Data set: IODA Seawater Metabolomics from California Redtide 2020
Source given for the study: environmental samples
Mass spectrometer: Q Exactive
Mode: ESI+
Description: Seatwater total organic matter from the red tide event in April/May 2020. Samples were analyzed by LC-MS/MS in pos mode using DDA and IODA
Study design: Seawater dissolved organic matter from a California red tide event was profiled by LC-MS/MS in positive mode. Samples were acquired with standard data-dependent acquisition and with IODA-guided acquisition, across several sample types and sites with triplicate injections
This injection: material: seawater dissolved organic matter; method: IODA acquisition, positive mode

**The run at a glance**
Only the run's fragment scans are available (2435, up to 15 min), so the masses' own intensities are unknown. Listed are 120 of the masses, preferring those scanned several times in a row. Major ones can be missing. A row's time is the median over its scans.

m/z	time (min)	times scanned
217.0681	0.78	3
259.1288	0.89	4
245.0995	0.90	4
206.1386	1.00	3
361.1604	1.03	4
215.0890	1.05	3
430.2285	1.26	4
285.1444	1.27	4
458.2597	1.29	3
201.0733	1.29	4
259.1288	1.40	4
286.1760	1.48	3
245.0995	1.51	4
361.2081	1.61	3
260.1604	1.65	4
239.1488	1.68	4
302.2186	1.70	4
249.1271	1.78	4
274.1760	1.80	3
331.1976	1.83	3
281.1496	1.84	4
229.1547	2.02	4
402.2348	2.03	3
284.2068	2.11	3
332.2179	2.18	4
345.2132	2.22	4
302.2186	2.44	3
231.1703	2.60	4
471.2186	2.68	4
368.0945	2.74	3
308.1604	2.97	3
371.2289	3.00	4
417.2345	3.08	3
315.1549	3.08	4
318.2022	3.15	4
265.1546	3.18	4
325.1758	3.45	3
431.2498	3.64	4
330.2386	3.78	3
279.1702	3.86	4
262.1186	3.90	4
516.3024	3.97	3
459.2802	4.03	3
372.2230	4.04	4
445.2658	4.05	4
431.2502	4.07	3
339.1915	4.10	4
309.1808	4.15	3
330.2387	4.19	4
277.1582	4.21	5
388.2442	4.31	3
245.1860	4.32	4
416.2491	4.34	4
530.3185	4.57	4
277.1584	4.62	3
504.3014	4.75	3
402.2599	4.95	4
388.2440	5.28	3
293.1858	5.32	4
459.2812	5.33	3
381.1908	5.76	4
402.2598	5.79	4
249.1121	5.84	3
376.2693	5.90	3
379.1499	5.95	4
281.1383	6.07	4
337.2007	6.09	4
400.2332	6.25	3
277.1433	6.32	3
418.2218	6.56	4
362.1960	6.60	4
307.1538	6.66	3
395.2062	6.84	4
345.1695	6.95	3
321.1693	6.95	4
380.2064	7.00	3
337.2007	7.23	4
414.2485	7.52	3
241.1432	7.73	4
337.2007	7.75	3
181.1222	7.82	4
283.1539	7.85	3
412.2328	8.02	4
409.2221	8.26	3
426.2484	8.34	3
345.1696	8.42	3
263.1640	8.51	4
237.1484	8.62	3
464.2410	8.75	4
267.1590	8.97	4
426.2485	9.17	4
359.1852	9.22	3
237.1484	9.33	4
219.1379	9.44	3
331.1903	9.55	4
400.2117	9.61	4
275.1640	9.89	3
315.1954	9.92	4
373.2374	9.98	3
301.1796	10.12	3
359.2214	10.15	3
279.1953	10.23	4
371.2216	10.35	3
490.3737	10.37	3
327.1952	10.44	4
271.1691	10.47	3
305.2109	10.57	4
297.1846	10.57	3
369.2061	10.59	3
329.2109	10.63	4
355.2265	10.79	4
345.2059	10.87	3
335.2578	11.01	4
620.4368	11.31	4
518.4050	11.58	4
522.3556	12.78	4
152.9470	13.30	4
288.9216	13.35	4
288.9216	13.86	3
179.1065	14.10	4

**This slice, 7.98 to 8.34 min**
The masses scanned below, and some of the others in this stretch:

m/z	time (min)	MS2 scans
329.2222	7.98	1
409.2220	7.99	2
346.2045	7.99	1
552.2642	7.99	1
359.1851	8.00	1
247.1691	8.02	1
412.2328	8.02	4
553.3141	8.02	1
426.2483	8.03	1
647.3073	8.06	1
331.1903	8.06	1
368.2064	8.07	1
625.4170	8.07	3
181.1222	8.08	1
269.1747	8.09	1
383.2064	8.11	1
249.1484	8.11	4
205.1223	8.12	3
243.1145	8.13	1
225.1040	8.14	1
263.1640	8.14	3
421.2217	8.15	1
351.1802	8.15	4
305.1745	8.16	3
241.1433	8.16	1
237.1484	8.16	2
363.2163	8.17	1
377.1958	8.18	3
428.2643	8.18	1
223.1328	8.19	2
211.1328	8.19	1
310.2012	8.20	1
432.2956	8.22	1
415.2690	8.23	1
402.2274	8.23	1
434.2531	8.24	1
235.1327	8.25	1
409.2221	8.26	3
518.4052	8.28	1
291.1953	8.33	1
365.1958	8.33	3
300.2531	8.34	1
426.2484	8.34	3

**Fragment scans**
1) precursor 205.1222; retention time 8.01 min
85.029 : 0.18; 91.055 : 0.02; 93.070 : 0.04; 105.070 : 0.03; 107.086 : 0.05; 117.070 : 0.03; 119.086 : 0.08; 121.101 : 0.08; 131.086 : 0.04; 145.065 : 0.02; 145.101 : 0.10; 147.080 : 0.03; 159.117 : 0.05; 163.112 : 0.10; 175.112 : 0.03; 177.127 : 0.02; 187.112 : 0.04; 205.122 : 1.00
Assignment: Composition C13H17O2+; not identified further.
Peaks:
85.029 C4H5O2+
91.055 C7H7+
93.070 C7H9+
105.070 C8H9+
107.086 C8H11+ (loss of C5H6O2)
117.070 C9H9+ (loss of C4H8O2)
119.086 C9H11+ (loss of C4H6O2)
145.065 C10H9O+ (loss of C3H8O)
147.080 C10H11O+ (loss of C3H6O)
159.117 C12H15+ (loss of CH2O2)
163.112 C11H15O+ (loss of C2H2O)
175.112 C12H15O+ (loss of CH2O)
177.127 C12H17O+ (loss of CO)
187.112 C13H15O+ (loss of H2O)
205.122 C13H17O2+ (precursor)

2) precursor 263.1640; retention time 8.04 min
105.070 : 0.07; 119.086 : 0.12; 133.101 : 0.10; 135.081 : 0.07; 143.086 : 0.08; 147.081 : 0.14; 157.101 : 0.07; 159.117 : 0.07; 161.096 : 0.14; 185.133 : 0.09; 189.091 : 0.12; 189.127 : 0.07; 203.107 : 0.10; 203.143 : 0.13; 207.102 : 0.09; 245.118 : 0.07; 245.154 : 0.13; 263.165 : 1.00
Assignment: Level 3: related to the [M+H]+ ion of Damsin, C=C1C(=O)OC2C1CCC(C)C1CCC(=O)C12C, with +CH2 (+14.0157 Da). (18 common, 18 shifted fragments) Likely C16H22O3, observed as [M+H]+. Suggests one more CH2 (methylated form or homolog). The scaffold is a hypothesis.
Peaks:
105.070 C8H9+
119.086 C9H11+
143.086 C11H11+
147.081 C10H11O+
157.101 C12H13+
159.117 C12H15+
161.096 C11H13O+
185.133 C14H17+ (loss of C2H6O3)
189.091 C12H13O2+ (loss of C4H10O)
189.127 C13H17O+ (loss of C3H6O2)
203.107 C13H15O2+ (loss of C3H8O)
203.143 C14H19O+ (loss of C2H4O2)
245.154 C16H21O2+ (loss of H2O)
263.165 C16H23O3+ (precursor)

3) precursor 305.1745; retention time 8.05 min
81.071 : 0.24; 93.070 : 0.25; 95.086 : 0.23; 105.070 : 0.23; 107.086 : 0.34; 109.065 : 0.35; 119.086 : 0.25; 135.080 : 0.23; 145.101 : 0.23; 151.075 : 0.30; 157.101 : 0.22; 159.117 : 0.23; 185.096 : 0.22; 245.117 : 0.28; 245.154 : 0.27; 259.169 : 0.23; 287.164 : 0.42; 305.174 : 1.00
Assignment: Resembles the [M+H]+ spectrum of parthenolide (C=C1C(=O)OC2C1CCC(C)=CCCC1(C)OC21, m/z 249.1485); the precursor differs by +C3H4O. 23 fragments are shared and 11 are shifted. Ion C18H25O4+, neutral C18H24O4. The formula is firmer than the structure.
Peaks:
81.071 C6H9+
93.070 C7H9+
95.086 C7H11+
105.070 C8H9+
107.086 C8H11+
109.065 C7H9O+
119.086 C9H11+
151.075 C9H11O2+
157.101 C12H13+
159.117 C12H15+
185.096 C13H13O+
245.117 C15H17O3+ (loss of C3H8O)
245.154 C16H21O2+ (loss of C2H4O2)
259.169 C17H23O2+ (loss of CH2O2)
287.164 C18H23O3+ (loss of H2O)
305.174 C18H25O4+ (precursor)

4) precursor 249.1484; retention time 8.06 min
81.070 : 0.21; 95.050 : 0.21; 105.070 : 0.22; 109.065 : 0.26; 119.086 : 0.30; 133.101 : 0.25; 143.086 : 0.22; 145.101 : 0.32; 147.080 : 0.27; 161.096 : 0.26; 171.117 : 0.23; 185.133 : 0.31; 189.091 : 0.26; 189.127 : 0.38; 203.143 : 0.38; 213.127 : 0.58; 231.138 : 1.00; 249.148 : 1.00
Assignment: Composition C15H21O3+; not identified further.
Peaks:
81.070 C6H9+
95.050 C6H7O+
105.070 C8H9+
109.065 C7H9O+
119.086 C9H11+
143.086 C11H11+
147.080 C10H11O+
161.096 C11H13O+ (loss of C4H8O2)
171.117 C13H15+ (loss of C2H6O3)
185.133 C14H17+ (loss of CH2O2 + H2O)
189.091 C12H13O2+ (loss of C3H8O)
189.127 C13H17O+ (loss of C2H4O2)
203.143 C14H19O+ (loss of CH2O2)
213.127 C15H17O+ (loss of 2 H2O)
231.138 C15H19O2+ (loss of H2O)
249.148 C15H21O3+ (precursor)

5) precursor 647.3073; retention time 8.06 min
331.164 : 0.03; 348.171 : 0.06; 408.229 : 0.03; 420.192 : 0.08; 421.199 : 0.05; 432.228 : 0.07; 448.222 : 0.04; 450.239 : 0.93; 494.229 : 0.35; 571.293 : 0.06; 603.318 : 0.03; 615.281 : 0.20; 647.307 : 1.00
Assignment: Likely formula C35H42N4O8 ([M+H]+, ion C35H43N4O8+).
Peaks:
348.171 C21H22N3O2+
420.192 C24H26N3O4+
432.228 C26H30N3O3+
448.222 C26H30N3O4+
450.239 C26H32N3O4+
494.229 C27H32N3O6+
571.293 C33H39N4O5+ (loss of C2H4O3)
615.281 C34H39N4O7+ (loss of CH4O)
647.307 C35H43N4O8+ (precursor)

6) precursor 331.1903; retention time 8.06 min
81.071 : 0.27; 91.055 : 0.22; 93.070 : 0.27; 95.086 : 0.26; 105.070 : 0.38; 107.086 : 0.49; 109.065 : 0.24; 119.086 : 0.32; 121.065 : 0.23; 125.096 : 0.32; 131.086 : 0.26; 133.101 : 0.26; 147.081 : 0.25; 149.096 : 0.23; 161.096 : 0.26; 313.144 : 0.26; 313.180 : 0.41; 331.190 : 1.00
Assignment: Composition C20H27O4+; not identified further.
Peaks:
81.071 C6H9+
91.055 C7H7+
93.070 C7H9+
95.086 C7H11+
105.070 C8H9+
107.086 C8H11+
109.065 C7H9O+
119.086 C9H11+
121.065 C8H9O+
125.096 C8H13O+
147.081 C10H11O+
161.096 C11H13O+
313.180 C20H25O3+ (loss of H2O)
331.190 C20H27O4+ (precursor)

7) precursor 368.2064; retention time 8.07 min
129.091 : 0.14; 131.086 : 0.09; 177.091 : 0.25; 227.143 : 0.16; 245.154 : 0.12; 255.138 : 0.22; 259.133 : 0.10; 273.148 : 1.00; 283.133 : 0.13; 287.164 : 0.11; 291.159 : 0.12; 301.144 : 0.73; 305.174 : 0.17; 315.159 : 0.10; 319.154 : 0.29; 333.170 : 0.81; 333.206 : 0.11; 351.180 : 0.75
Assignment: Likely formula C19H26O6 ([M+NH4]+, ion C19H30NO6+).
Peaks:
129.091 C7H13O2+
177.091 C11H13O2+
227.143 C16H19O+
245.154 C16H21O2+
255.138 C17H19O2+
259.133 C16H19O3+
273.148 C17H21O3+
283.133 C18H19O3+
287.164 C18H23O3+
291.159 C17H23O4+ (loss of C2H7NO2)
301.144 C18H21O4+
305.174 C18H25O4+ (loss of CH5NO2)
315.159 C19H23O4+ (loss of 2 H2O + NH3)
319.154 C18H23O5+
333.170 C19H25O5+ (loss of H2O + NH3)
351.180 C19H27O6+ (loss of NH3)

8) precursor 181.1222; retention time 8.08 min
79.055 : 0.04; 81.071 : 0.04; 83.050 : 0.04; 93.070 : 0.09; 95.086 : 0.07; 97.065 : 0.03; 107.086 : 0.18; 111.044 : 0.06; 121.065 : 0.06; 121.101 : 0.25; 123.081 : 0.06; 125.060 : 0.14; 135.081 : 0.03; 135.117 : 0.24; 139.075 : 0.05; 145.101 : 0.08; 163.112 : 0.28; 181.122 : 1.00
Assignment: C11H16O2, seen as [M+H]+. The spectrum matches Dihydroactinidiolide, CC12CCCC(C)(C)C1=CC(=O)O2 (MSI level 2).
Peaks:
79.055 C6H7+
81.071 C6H9+
93.070 C7H9+ (loss of C4H8O2)
95.086 C7H11+ (loss of C4H6O2)
97.065 C6H9O+ (loss of C5H8O)
107.086 C8H11+ (loss of C3H6O2)
111.044 C6H7O2+ (loss of C5H10)
121.065 C8H9O+ (loss of C3H8O)
123.081 C8H11O+ (loss of C3H6O)
125.060 C7H9O2+ (loss of C4H8)
135.117 C10H15+ (loss of CH2O2)
139.075 C8H11O2+ (loss of C3H6)
163.112 C11H15O+ (loss of H2O)
181.122 C11H17O2+ (precursor)

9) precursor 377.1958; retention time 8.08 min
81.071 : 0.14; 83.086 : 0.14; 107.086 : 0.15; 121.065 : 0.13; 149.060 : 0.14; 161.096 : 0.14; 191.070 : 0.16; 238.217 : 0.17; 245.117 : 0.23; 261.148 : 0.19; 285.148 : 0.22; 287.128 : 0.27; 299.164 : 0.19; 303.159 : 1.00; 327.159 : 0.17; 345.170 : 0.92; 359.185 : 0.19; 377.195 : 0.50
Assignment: Composition C21H29O6+; not identified further.
Peaks:
81.071 C6H9+
83.086 C6H11+
107.086 C8H11+
121.065 C8H9O+
149.060 C9H9O2+
161.096 C11H13O+
191.070 C11H11O3+
245.117 C15H17O3+
261.148 C16H21O3+
285.148 C18H21O3+ (loss of C3H8O3)
287.128 C17H19O4+ (loss of C4H10O2)
299.164 C19H23O3+ (loss of C2H6O3)
303.159 C18H23O4+ (loss of C3H6O2)
327.159 C20H23O4+
345.170 C20H25O5+ (loss of CH4O)
359.185 C21H27O5+ (loss of H2O)
377.195 C21H29O6+ (precursor)

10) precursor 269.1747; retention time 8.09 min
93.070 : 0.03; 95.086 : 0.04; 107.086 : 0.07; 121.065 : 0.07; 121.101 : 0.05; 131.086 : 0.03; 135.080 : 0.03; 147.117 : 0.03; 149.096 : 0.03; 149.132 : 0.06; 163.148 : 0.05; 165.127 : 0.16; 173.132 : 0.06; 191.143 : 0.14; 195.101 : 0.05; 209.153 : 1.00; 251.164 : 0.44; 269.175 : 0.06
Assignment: Likely formula C15H24O4 ([M+H]+, ion C15H25O4+).
Peaks:
107.086 C8H11+
121.065 C8H9O+
149.132 C11H17+
163.148 C12H19+
165.127 C11H17O+
173.132 C13H17+
191.143 C13H19O+ (loss of C2H6O3)
195.101 C11H15O3+ (loss of C4H10O)
209.153 C13H21O2+ (loss of C2H4O2)
251.164 C15H23O3+ (loss of H2O)
269.175 C15H25O4+ (precursor)

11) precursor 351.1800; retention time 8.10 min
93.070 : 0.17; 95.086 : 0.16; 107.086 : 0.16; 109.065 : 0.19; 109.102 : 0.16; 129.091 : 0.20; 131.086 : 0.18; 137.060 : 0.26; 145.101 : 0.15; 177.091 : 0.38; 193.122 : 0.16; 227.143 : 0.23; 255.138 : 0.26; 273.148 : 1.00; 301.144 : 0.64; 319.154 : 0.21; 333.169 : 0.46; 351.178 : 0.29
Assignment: Composition C19H27O6+; not identified further.
Peaks:
93.070 C7H9+
95.086 C7H11+
107.086 C8H11+
109.065 C7H9O+
109.102 C8H13+
129.091 C7H13O2+
137.060 C8H9O2+
177.091 C11H13O2+
193.122 C12H17O2+
227.143 C16H19O+
255.138 C17H19O2+
273.148 C17H21O3+ (loss of C2H6O3)
301.144 C18H21O4+
319.154 C18H23O5+ (loss of CH4O)
333.169 C19H25O5+ (loss of H2O)
351.178 C19H27O6+ (precursor)

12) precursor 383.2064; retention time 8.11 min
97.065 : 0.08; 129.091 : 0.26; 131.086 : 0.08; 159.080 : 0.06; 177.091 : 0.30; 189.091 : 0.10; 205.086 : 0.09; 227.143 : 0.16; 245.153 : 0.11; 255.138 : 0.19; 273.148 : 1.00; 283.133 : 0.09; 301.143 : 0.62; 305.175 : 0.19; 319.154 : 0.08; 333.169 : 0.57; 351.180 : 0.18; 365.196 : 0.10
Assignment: Composition C20H31O7+; not identified further.
Peaks:
97.065 C6H9O+
129.091 C7H13O2+
159.080 C11H11O+
177.091 C11H13O2+
189.091 C12H13O2+
205.086 C12H13O3+
245.153 C16H21O2+
255.138 C17H19O2+
273.148 C17H21O3+
283.133 C18H19O3+
301.143 C18H21O4+
305.175 C18H25O4+ (loss of C2H6O3)
319.154 C18H23O5+
333.169 C19H25O5+
351.180 C19H27O6+ (loss of CH4O)
365.196 C20H29O6+ (loss of H2O)

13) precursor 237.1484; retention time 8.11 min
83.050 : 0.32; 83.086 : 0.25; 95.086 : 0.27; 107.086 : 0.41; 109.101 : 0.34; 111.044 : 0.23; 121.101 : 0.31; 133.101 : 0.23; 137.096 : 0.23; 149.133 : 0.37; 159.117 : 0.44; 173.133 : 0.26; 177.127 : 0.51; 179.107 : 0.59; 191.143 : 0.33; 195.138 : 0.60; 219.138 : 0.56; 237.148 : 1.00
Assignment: Likely formula C14H20O3 ([M+H]+, ion C14H21O3+).
Peaks:
83.050 C5H7O+
83.086 C6H11+
95.086 C7H11+
107.086 C8H11+
109.101 C8H13+
111.044 C6H7O2+
137.096 C9H13O+
149.133 C11H17+ (loss of C3H4O3)
159.117 C12H15+ (loss of C2H6O3)
173.133 C13H17+ (loss of CH2O2 + H2O)
177.127 C12H17O+ (loss of C2H4O2)
179.107 C11H15O2+ (loss of C3H6O)
191.143 C13H19O+ (loss of CH2O2)
195.138 C12H19O2+ (loss of C2H2O)
219.138 C14H19O2+ (loss of H2O)
237.148 C14H21O3+ (precursor)

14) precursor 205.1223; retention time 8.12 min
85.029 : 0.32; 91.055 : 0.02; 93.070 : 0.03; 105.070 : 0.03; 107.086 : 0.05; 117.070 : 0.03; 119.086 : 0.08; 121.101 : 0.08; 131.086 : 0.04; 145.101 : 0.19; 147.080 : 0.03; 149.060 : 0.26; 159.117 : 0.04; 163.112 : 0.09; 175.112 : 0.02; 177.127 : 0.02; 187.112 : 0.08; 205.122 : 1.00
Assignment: Composition C13H17O2+; not identified further.
Peaks:
85.029 C4H5O2+
91.055 C7H7+
93.070 C7H9+
105.070 C8H9+
107.086 C8H11+ (loss of C5H6O2)
117.070 C9H9+ (loss of C4H8O2)
119.086 C9H11+ (loss of C4H6O2)
147.080 C10H11O+ (loss of C3H6O)
149.060 C9H9O2+ (loss of C4H8)
159.117 C12H15+ (loss of CH2O2)
163.112 C11H15O+ (loss of C2H2O)
175.112 C12H15O+ (loss of CH2O)
177.127 C12H17O+ (loss of CO)
187.112 C13H15O+ (loss of H2O)
205.122 C13H17O2+ (precursor)

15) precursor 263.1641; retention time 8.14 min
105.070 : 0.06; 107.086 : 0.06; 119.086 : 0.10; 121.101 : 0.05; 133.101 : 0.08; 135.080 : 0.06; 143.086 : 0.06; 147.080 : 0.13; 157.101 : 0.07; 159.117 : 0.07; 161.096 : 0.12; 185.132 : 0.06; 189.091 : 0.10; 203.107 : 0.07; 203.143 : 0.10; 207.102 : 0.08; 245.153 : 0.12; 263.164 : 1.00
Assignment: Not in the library, but it fragments like Damsin (C=C1C(=O)OC2C1CCC(C)C1CCC(=O)C12C) offset by +14.0157 = +CH2. 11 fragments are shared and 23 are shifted. Likely C16H22O3, observed as [M+H]+. The scaffold is a hypothesis.
Peaks:
105.070 C8H9+
107.086 C8H11+
119.086 C9H11+
143.086 C11H11+
147.080 C10H11O+
157.101 C12H13+
159.117 C12H15+
161.096 C11H13O+
185.132 C14H17+ (loss of C2H6O3)
189.091 C12H13O2+ (loss of C4H10O)
203.107 C13H15O2+ (loss of C3H8O)
203.143 C14H19O+ (loss of C2H4O2)
245.153 C16H21O2+ (loss of H2O)
263.164 C16H23O3+ (precursor)

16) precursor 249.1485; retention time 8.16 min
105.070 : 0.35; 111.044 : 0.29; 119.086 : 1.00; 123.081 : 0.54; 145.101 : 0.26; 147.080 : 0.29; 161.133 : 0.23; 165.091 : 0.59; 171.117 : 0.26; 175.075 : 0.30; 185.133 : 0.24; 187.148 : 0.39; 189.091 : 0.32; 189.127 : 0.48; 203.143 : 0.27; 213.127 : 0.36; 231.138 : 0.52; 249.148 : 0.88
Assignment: Likely formula C15H20O3 ([M+H]+, ion C15H21O3+).
Peaks:
105.070 C8H9+
111.044 C6H7O2+
119.086 C9H11+
123.081 C8H11O+
147.080 C10H11O+
161.133 C12H17+ (loss of C3H4O3)
165.091 C10H13O2+ (loss of C5H8O)
171.117 C13H15+ (loss of C2H6O3)
175.075 C11H11O2+ (loss of C4H10O)
185.133 C14H17+ (loss of CH2O2 + H2O)
187.148 C14H19+ (loss of CH2O3)
189.091 C12H13O2+ (loss of C3H8O)
189.127 C13H17O+ (loss of C2H4O2)
203.143 C14H19O+ (loss of CH2O2)
213.127 C15H17O+ (loss of 2 H2O)
231.138 C15H19O2+ (loss of H2O)
249.148 C15H21O3+ (precursor)

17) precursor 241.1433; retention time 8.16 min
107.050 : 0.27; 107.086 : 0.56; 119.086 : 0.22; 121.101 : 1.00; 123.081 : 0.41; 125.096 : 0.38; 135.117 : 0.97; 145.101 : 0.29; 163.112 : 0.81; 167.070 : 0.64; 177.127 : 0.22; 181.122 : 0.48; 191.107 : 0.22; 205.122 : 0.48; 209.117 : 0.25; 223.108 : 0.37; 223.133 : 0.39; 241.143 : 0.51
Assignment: Likely formula C13H20O4 ([M+H]+, ion C13H21O4+).
Peaks:
107.050 C7H7O+
107.086 C8H11+
119.086 C9H11+
123.081 C8H11O+
125.096 C8H13O+
135.117 C10H15+
163.112 C11H15O+ (loss of C2H6O3)
167.070 C9H11O3+ (loss of C4H10O)
177.127 C12H17O+ (loss of CH2O2 + H2O)
181.122 C11H17O2+ (loss of C2H4O2)
191.107 C12H15O2+
205.122 C13H17O2+ (loss of 2 H2O)
209.117 C12H17O3+ (loss of CH4O)
223.133 C13H19O3+ (loss of H2O)
241.143 C13H21O4+ (precursor)

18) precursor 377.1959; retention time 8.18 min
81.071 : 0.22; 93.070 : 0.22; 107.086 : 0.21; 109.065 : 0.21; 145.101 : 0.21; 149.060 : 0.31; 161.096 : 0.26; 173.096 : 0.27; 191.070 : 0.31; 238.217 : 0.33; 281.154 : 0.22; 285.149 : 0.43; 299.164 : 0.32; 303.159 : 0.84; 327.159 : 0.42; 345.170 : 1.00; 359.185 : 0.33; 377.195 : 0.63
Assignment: Composition C21H29O6+; not identified further.
Peaks:
81.071 C6H9+
93.070 C7H9+
107.086 C8H11+
109.065 C7H9O+
149.060 C9H9O2+
161.096 C11H13O+
173.096 C12H13O+
191.070 C11H11O3+
281.154 C19H21O2+
285.149 C18H21O3+ (loss of C3H8O3)
299.164 C19H23O3+ (loss of C2H6O3)
303.159 C18H23O4+ (loss of C3H6O2)
327.159 C20H23O4+
345.170 C20H25O5+ (loss of CH4O)
359.185 C21H27O5+ (loss of H2O)
377.195 C21H29O6+ (precursor)

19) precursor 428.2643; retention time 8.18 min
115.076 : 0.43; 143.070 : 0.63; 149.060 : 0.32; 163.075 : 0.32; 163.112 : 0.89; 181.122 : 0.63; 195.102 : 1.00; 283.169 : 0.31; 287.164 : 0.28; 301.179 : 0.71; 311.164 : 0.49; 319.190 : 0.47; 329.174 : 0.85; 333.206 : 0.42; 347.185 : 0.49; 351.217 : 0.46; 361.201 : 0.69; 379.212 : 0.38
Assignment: Likely formula C22H34O7 ([M+NH4]+, ion C22H38NO7+).
Peaks:
115.076 C6H11O2+
143.070 C7H11O3+
149.060 C9H9O2+
163.075 C10H11O2+
163.112 C11H15O+
181.122 C11H17O2+
195.102 C11H15O3+
283.169 C19H23O2+
301.179 C19H25O3+
311.164 C20H23O3+
319.190 C19H27O4+
329.174 C20H25O4+
333.206 C20H29O4+
347.185 C20H27O5+
351.217 C20H31O5+ (loss of C2H7NO2)
361.201 C21H29O5+
379.212 C21H31O6+

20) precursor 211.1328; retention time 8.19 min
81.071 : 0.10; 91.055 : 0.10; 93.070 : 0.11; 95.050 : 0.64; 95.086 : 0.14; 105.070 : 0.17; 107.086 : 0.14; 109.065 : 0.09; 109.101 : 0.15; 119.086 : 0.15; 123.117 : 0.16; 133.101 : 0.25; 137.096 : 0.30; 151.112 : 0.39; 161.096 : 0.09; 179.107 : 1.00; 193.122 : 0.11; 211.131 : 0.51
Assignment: Level 3: related to the [M+H]+ ion of Methyl jasmonate, CCC=CCC1C(=O)CCC1CC(=O)OC, with -CH2 (-14.0157 Da). (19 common, 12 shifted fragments) Ion C12H19O3+, neutral C12H18O3. Suggests one CH2 fewer (demethylated form or lower homolog). The link is tentative.
Peaks:
81.071 C6H9+
91.055 C7H7+
93.070 C7H9+
95.050 C6H7O+
95.086 C7H11+
105.070 C8H9+
107.086 C8H11+
109.065 C7H9O+
109.101 C8H13+
119.086 C9H11+ (loss of C3H8O3)
123.117 C9H15+ (loss of C3H4O3)
137.096 C9H13O+ (loss of C3H6O2)
151.112 C10H15O+ (loss of C2H4O2)
161.096 C11H13O+
179.107 C11H15O2+ (loss of CH4O)
193.122 C12H17O2+ (loss of H2O)
211.131 C12H19O3+ (precursor)

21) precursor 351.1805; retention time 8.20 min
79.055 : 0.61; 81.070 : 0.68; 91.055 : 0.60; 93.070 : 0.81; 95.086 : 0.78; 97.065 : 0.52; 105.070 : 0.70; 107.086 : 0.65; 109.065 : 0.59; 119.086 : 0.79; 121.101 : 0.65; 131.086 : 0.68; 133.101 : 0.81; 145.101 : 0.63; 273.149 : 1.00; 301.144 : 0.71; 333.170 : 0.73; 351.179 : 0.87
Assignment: Composition C19H27O6+; not identified further.
Peaks:
79.055 C6H7+
81.070 C6H9+
91.055 C7H7+
93.070 C7H9+
95.086 C7H11+
97.065 C6H9O+
105.070 C8H9+
107.086 C8H11+
109.065 C7H9O+
119.086 C9H11+
273.149 C17H21O3+ (loss of C2H6O3)
301.144 C18H21O4+
333.170 C19H25O5+ (loss of H2O)
351.179 C19H27O6+ (precursor)

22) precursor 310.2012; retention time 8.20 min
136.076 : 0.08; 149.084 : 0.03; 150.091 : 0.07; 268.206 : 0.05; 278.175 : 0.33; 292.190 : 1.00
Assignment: Composition C17H28NO4+; not identified further.
Peaks:
136.076 C8H10NO+
150.091 C9H12NO+
278.175 C16H24NO3+ (loss of CH4O)
292.190 C17H26NO3+ (loss of H2O)

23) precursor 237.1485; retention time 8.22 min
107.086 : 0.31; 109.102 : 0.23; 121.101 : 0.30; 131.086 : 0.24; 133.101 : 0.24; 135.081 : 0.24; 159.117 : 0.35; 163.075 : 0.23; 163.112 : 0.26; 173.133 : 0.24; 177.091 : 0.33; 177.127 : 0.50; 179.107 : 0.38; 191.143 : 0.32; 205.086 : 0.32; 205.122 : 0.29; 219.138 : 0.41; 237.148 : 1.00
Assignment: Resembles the [M+H-H2O]+ spectrum of Walleminone (C=C1CC(O)C(O)C(C)C(=O)CC2C1CC2(C)C, m/z 235.1693); the precursor differs by +O -CH2. (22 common, 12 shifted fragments) Ion formula C14H21O3+. The formula is firmer than the structure.
Peaks:
107.086 C8H11+
109.102 C8H13+
159.117 C12H15+ (loss of C2H6O3)
163.075 C10H11O2+ (loss of C4H10O)
163.112 C11H15O+ (loss of C3H6O2)
173.133 C13H17+ (loss of CH2O2 + H2O)
177.091 C11H13O2+ (loss of C3H8O)
177.127 C12H17O+ (loss of C2H4O2)
179.107 C11H15O2+ (loss of C3H6O)
191.143 C13H19O+ (loss of CH2O2)
219.138 C14H19O2+ (loss of H2O)
237.148 C14H21O3+ (precursor)

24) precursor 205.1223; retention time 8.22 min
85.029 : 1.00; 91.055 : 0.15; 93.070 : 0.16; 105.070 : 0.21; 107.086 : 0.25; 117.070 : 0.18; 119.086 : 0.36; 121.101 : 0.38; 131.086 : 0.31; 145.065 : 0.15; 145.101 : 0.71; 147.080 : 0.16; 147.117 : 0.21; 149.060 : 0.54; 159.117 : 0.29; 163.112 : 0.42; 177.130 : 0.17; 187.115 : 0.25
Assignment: Precursor loses C2H2O to 163.112, CH2O2 to 159.117, C4H8 to 149.060. By mass alone: 163.112 C11H15O+, 159.117 C12H15+, 147.117 C11H15+, 119.086 C9H11+, 117.070 C9H9+, 107.086 C8H11+, 105.070 C8H9+.

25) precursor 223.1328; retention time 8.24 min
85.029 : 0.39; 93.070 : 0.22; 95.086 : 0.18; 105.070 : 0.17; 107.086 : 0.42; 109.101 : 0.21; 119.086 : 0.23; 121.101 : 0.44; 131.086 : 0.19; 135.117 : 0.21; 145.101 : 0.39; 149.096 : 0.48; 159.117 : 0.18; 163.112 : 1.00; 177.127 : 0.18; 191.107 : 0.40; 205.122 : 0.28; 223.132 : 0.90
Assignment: Composition C13H19O3+; not identified further.
Peaks:
85.029 C4H5O2+
93.070 C7H9+
95.086 C7H11+
105.070 C8H9+
107.086 C8H11+
109.101 C8H13+
119.086 C9H11+
135.117 C10H15+ (loss of C3H4O3)
159.117 C12H15+ (loss of CH2O2 + H2O)
163.112 C11H15O+ (loss of C2H4O2)
177.127 C12H17O+ (loss of CH2O2)
191.107 C12H15O2+ (loss of CH4O)
205.122 C13H17O2+ (loss of H2O)
223.132 C13H19O3+ (precursor)

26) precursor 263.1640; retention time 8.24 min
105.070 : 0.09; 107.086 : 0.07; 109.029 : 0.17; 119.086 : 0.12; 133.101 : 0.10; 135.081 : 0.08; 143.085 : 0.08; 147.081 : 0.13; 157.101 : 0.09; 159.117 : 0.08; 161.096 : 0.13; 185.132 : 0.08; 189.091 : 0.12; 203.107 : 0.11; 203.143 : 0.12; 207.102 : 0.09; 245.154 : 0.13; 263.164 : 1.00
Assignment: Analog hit: Damsin | C=C1C(=O)OC2C1CCC(C)C1CCC(=O)C12C | [M+H]+ | delta +14.0157 | +CH2. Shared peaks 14, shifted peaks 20. Ion C16H23O3+, neutral C16H22O3. The scaffold is a hypothesis.
Peaks:
105.070 C8H9+
107.086 C8H11+
119.086 C9H11+
143.085 C11H11+
147.081 C10H11O+
157.101 C12H13+
159.117 C12H15+
161.096 C11H13O+
185.132 C14H17+ (loss of C2H6O3)
189.091 C12H13O2+ (loss of C4H10O)
203.107 C13H15O2+ (loss of C3H8O)
203.143 C14H19O+ (loss of C2H4O2)
245.154 C16H21O2+ (loss of H2O)
263.164 C16H23O3+ (precursor)

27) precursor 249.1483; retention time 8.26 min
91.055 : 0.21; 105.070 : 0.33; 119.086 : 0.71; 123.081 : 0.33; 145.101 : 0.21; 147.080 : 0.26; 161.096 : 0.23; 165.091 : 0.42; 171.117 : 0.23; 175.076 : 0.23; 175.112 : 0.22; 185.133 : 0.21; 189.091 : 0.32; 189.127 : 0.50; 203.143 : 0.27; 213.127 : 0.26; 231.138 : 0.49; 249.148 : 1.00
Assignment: Composition C15H21O3+; not identified further.
Peaks:
91.055 C7H7+
105.070 C8H9+
119.086 C9H11+
123.081 C8H11O+
147.080 C10H11O+
161.096 C11H13O+ (loss of C4H8O2)
165.091 C10H13O2+ (loss of C5H8O)
171.117 C13H15+ (loss of C2H6O3)
175.076 C11H11O2+ (loss of C4H10O)
175.112 C12H15O+ (loss of C3H6O2)
185.133 C14H17+ (loss of CH2O2 + H2O)
189.091 C12H13O2+ (loss of C3H8O)
189.127 C13H17O+ (loss of C2H4O2)
203.143 C14H19O+ (loss of CH2O2)
213.127 C15H17O+ (loss of 2 H2O)
231.138 C15H19O2+ (loss of H2O)
249.148 C15H21O3+ (precursor)

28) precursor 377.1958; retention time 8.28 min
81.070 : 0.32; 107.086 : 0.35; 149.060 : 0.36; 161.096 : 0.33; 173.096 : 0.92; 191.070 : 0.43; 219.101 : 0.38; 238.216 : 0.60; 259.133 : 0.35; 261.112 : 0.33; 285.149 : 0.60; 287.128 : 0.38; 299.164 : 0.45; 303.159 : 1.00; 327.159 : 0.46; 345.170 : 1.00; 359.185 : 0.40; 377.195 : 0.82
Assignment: Composition C21H29O6+; not identified further.
Peaks:
81.070 C6H9+
107.086 C8H11+
149.060 C9H9O2+
161.096 C11H13O+
173.096 C12H13O+
191.070 C11H11O3+
219.101 C13H15O3+
259.133 C16H19O3+
261.112 C15H17O4+
285.149 C18H21O3+ (loss of C3H8O3)
287.128 C17H19O4+ (loss of C4H10O2)
299.164 C19H23O3+ (loss of C2H6O3)
303.159 C18H23O4+ (loss of C3H6O2)
327.159 C20H23O4+
345.170 C20H25O5+ (loss of CH4O)
359.185 C21H27O5+ (loss of H2O)
377.195 C21H29O6+ (precursor)

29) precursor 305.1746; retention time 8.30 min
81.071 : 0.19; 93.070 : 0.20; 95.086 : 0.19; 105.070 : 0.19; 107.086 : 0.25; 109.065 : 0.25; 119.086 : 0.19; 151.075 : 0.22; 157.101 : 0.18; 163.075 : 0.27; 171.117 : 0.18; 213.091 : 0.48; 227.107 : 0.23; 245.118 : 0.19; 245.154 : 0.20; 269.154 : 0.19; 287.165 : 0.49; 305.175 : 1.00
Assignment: Level 3: related to the [M+H]+ ion of parthenolide, C=C1C(=O)OC2C1CCC(C)=CCCC1(C)OC21, with +C3H4O (+56.0262 Da). 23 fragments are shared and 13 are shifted. Ion C18H25O4+, neutral C18H24O4. Treat the relationship as a lead only.
Peaks:
81.071 C6H9+
93.070 C7H9+
95.086 C7H11+
105.070 C8H9+
107.086 C8H11+
109.065 C7H9O+
119.086 C9H11+
151.075 C9H11O2+
157.101 C12H13+
171.117 C13H15+
227.107 C15H15O2+
245.118 C15H17O3+ (loss of C3H8O)
245.154 C16H21O2+ (loss of C2H4O2)
269.154 C18H21O2+ (loss of 2 H2O)
287.165 C18H23O3+ (loss of H2O)
305.175 C18H25O4+ (precursor)

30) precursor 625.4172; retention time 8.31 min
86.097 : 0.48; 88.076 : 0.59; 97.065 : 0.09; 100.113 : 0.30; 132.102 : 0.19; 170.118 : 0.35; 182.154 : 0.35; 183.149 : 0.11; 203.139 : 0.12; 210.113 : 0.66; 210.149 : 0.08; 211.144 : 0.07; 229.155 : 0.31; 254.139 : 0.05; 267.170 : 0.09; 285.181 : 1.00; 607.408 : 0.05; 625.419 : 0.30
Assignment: Likely formula C32H56N4O8 ([M+H]+, ion C32H57N4O8+).
Peaks:
86.097 C5H12N+
88.076 C4H10NO+
97.065 C6H9O+
100.113 C6H14N+
132.102 C6H14NO2+
170.118 C9H16NO2+
182.154 C11H20NO+
183.149 C10H19N2O+
203.139 C9H19N2O3+
210.113 C11H16NO3+
210.149 C12H20NO2+
211.144 C11H19N2O2+
229.155 C11H21N2O3+
254.139 C13H20NO4+
267.170 C14H23N2O3+
285.181 C14H25N2O4+
607.408 C32H55N4O7+ (loss of H2O)
625.419 C32H57N4O8+ (precursor)

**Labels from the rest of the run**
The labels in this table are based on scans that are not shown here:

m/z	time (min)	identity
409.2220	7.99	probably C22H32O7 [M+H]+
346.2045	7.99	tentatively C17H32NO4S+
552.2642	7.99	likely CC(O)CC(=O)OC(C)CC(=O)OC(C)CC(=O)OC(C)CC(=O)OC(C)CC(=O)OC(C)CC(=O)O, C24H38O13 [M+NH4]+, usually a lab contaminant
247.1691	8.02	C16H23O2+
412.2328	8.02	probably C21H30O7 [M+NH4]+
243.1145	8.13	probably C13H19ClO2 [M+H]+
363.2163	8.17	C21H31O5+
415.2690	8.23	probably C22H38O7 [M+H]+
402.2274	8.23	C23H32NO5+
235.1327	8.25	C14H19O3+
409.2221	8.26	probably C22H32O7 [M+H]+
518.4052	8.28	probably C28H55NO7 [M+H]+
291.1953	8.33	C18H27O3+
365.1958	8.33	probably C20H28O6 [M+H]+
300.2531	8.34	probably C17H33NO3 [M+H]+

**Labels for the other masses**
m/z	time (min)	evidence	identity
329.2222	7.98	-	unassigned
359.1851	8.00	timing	probably [M+H-2H2O]+ of the molecule that gives 412.2328 (C21H30O7)
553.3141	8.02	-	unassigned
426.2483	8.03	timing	probably [M+NH4]+ of the molecule that gives 409.2220 (C22H32O7)
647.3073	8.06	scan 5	probably C35H42N4O8 [M+H]+
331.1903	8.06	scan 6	C20H27O4+
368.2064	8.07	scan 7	probably C19H26O6 [M+NH4]+
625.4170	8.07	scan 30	probably C32H56N4O8 [M+H]+
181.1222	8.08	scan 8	putatively Dihydroactinidiolide, C11H16O2 [M+H]+
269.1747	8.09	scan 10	probably C15H24O4 [M+H]+
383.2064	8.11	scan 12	C20H31O7+
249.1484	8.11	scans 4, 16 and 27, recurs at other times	probably C15H20O3 [M+H]+ (perhaps background, or a peak's tail)
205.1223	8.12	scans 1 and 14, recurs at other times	C13H17O2+ (perhaps background, or a peak's tail)
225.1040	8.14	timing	probably [M+H-H2O]+ of the molecule that gives 243.1145 (C13H19ClO2)
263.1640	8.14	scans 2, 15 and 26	probably C16H22O3 [M+H]+
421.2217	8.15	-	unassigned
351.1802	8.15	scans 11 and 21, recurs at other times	C19H27O6+ (perhaps background, or a peak's tail)
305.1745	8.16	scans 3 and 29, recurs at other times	probably C18H24O4 [M+H]+ (perhaps background, or a peak's tail)
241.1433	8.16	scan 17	probably C13H20O4 [M+H]+
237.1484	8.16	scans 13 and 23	probably C14H20O3 [M+H]+
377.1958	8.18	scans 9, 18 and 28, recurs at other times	C21H29O6+ (perhaps background, or a peak's tail)
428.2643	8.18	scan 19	probably C22H34O7 [M+NH4]+
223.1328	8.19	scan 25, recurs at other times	C13H19O3+ (perhaps background, or a peak's tail)
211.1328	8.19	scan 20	probably C12H18O3 [M+H]+
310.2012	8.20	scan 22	C17H28NO4+
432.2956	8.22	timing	probably [M+NH4]+ of the molecule that gives 415.2690 (C22H38O7)
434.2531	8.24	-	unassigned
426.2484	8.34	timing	probably [M+NH4]+ of the molecule that gives 409.2221 (C22H32O7)

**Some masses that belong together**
- At 7.99 min, 2 masses probably come from one molecule, C22H32O7: 409.2220 [M+H]+ and 426.2483 [M+NH4]+.
- At 8.02 min, 2 masses probably come from one molecule, C21H30O7: 412.2328 [M+NH4]+ and 359.1851 [M+H-2H2O]+.
- At 8.13 min, 2 masses probably come from one molecule, C13H19ClO2: 243.1145 [M+H]+ and 225.1040 [M+H-H2O]+.
- At 8.23 min, 2 masses probably come from one molecule, C22H38O7: 415.2690 [M+H]+ and 432.2956 [M+NH4]+.
- At 8.26 min, 2 masses probably come from one molecule, C22H32O7: 409.2221 [M+H]+ and 426.2484 [M+NH4]+.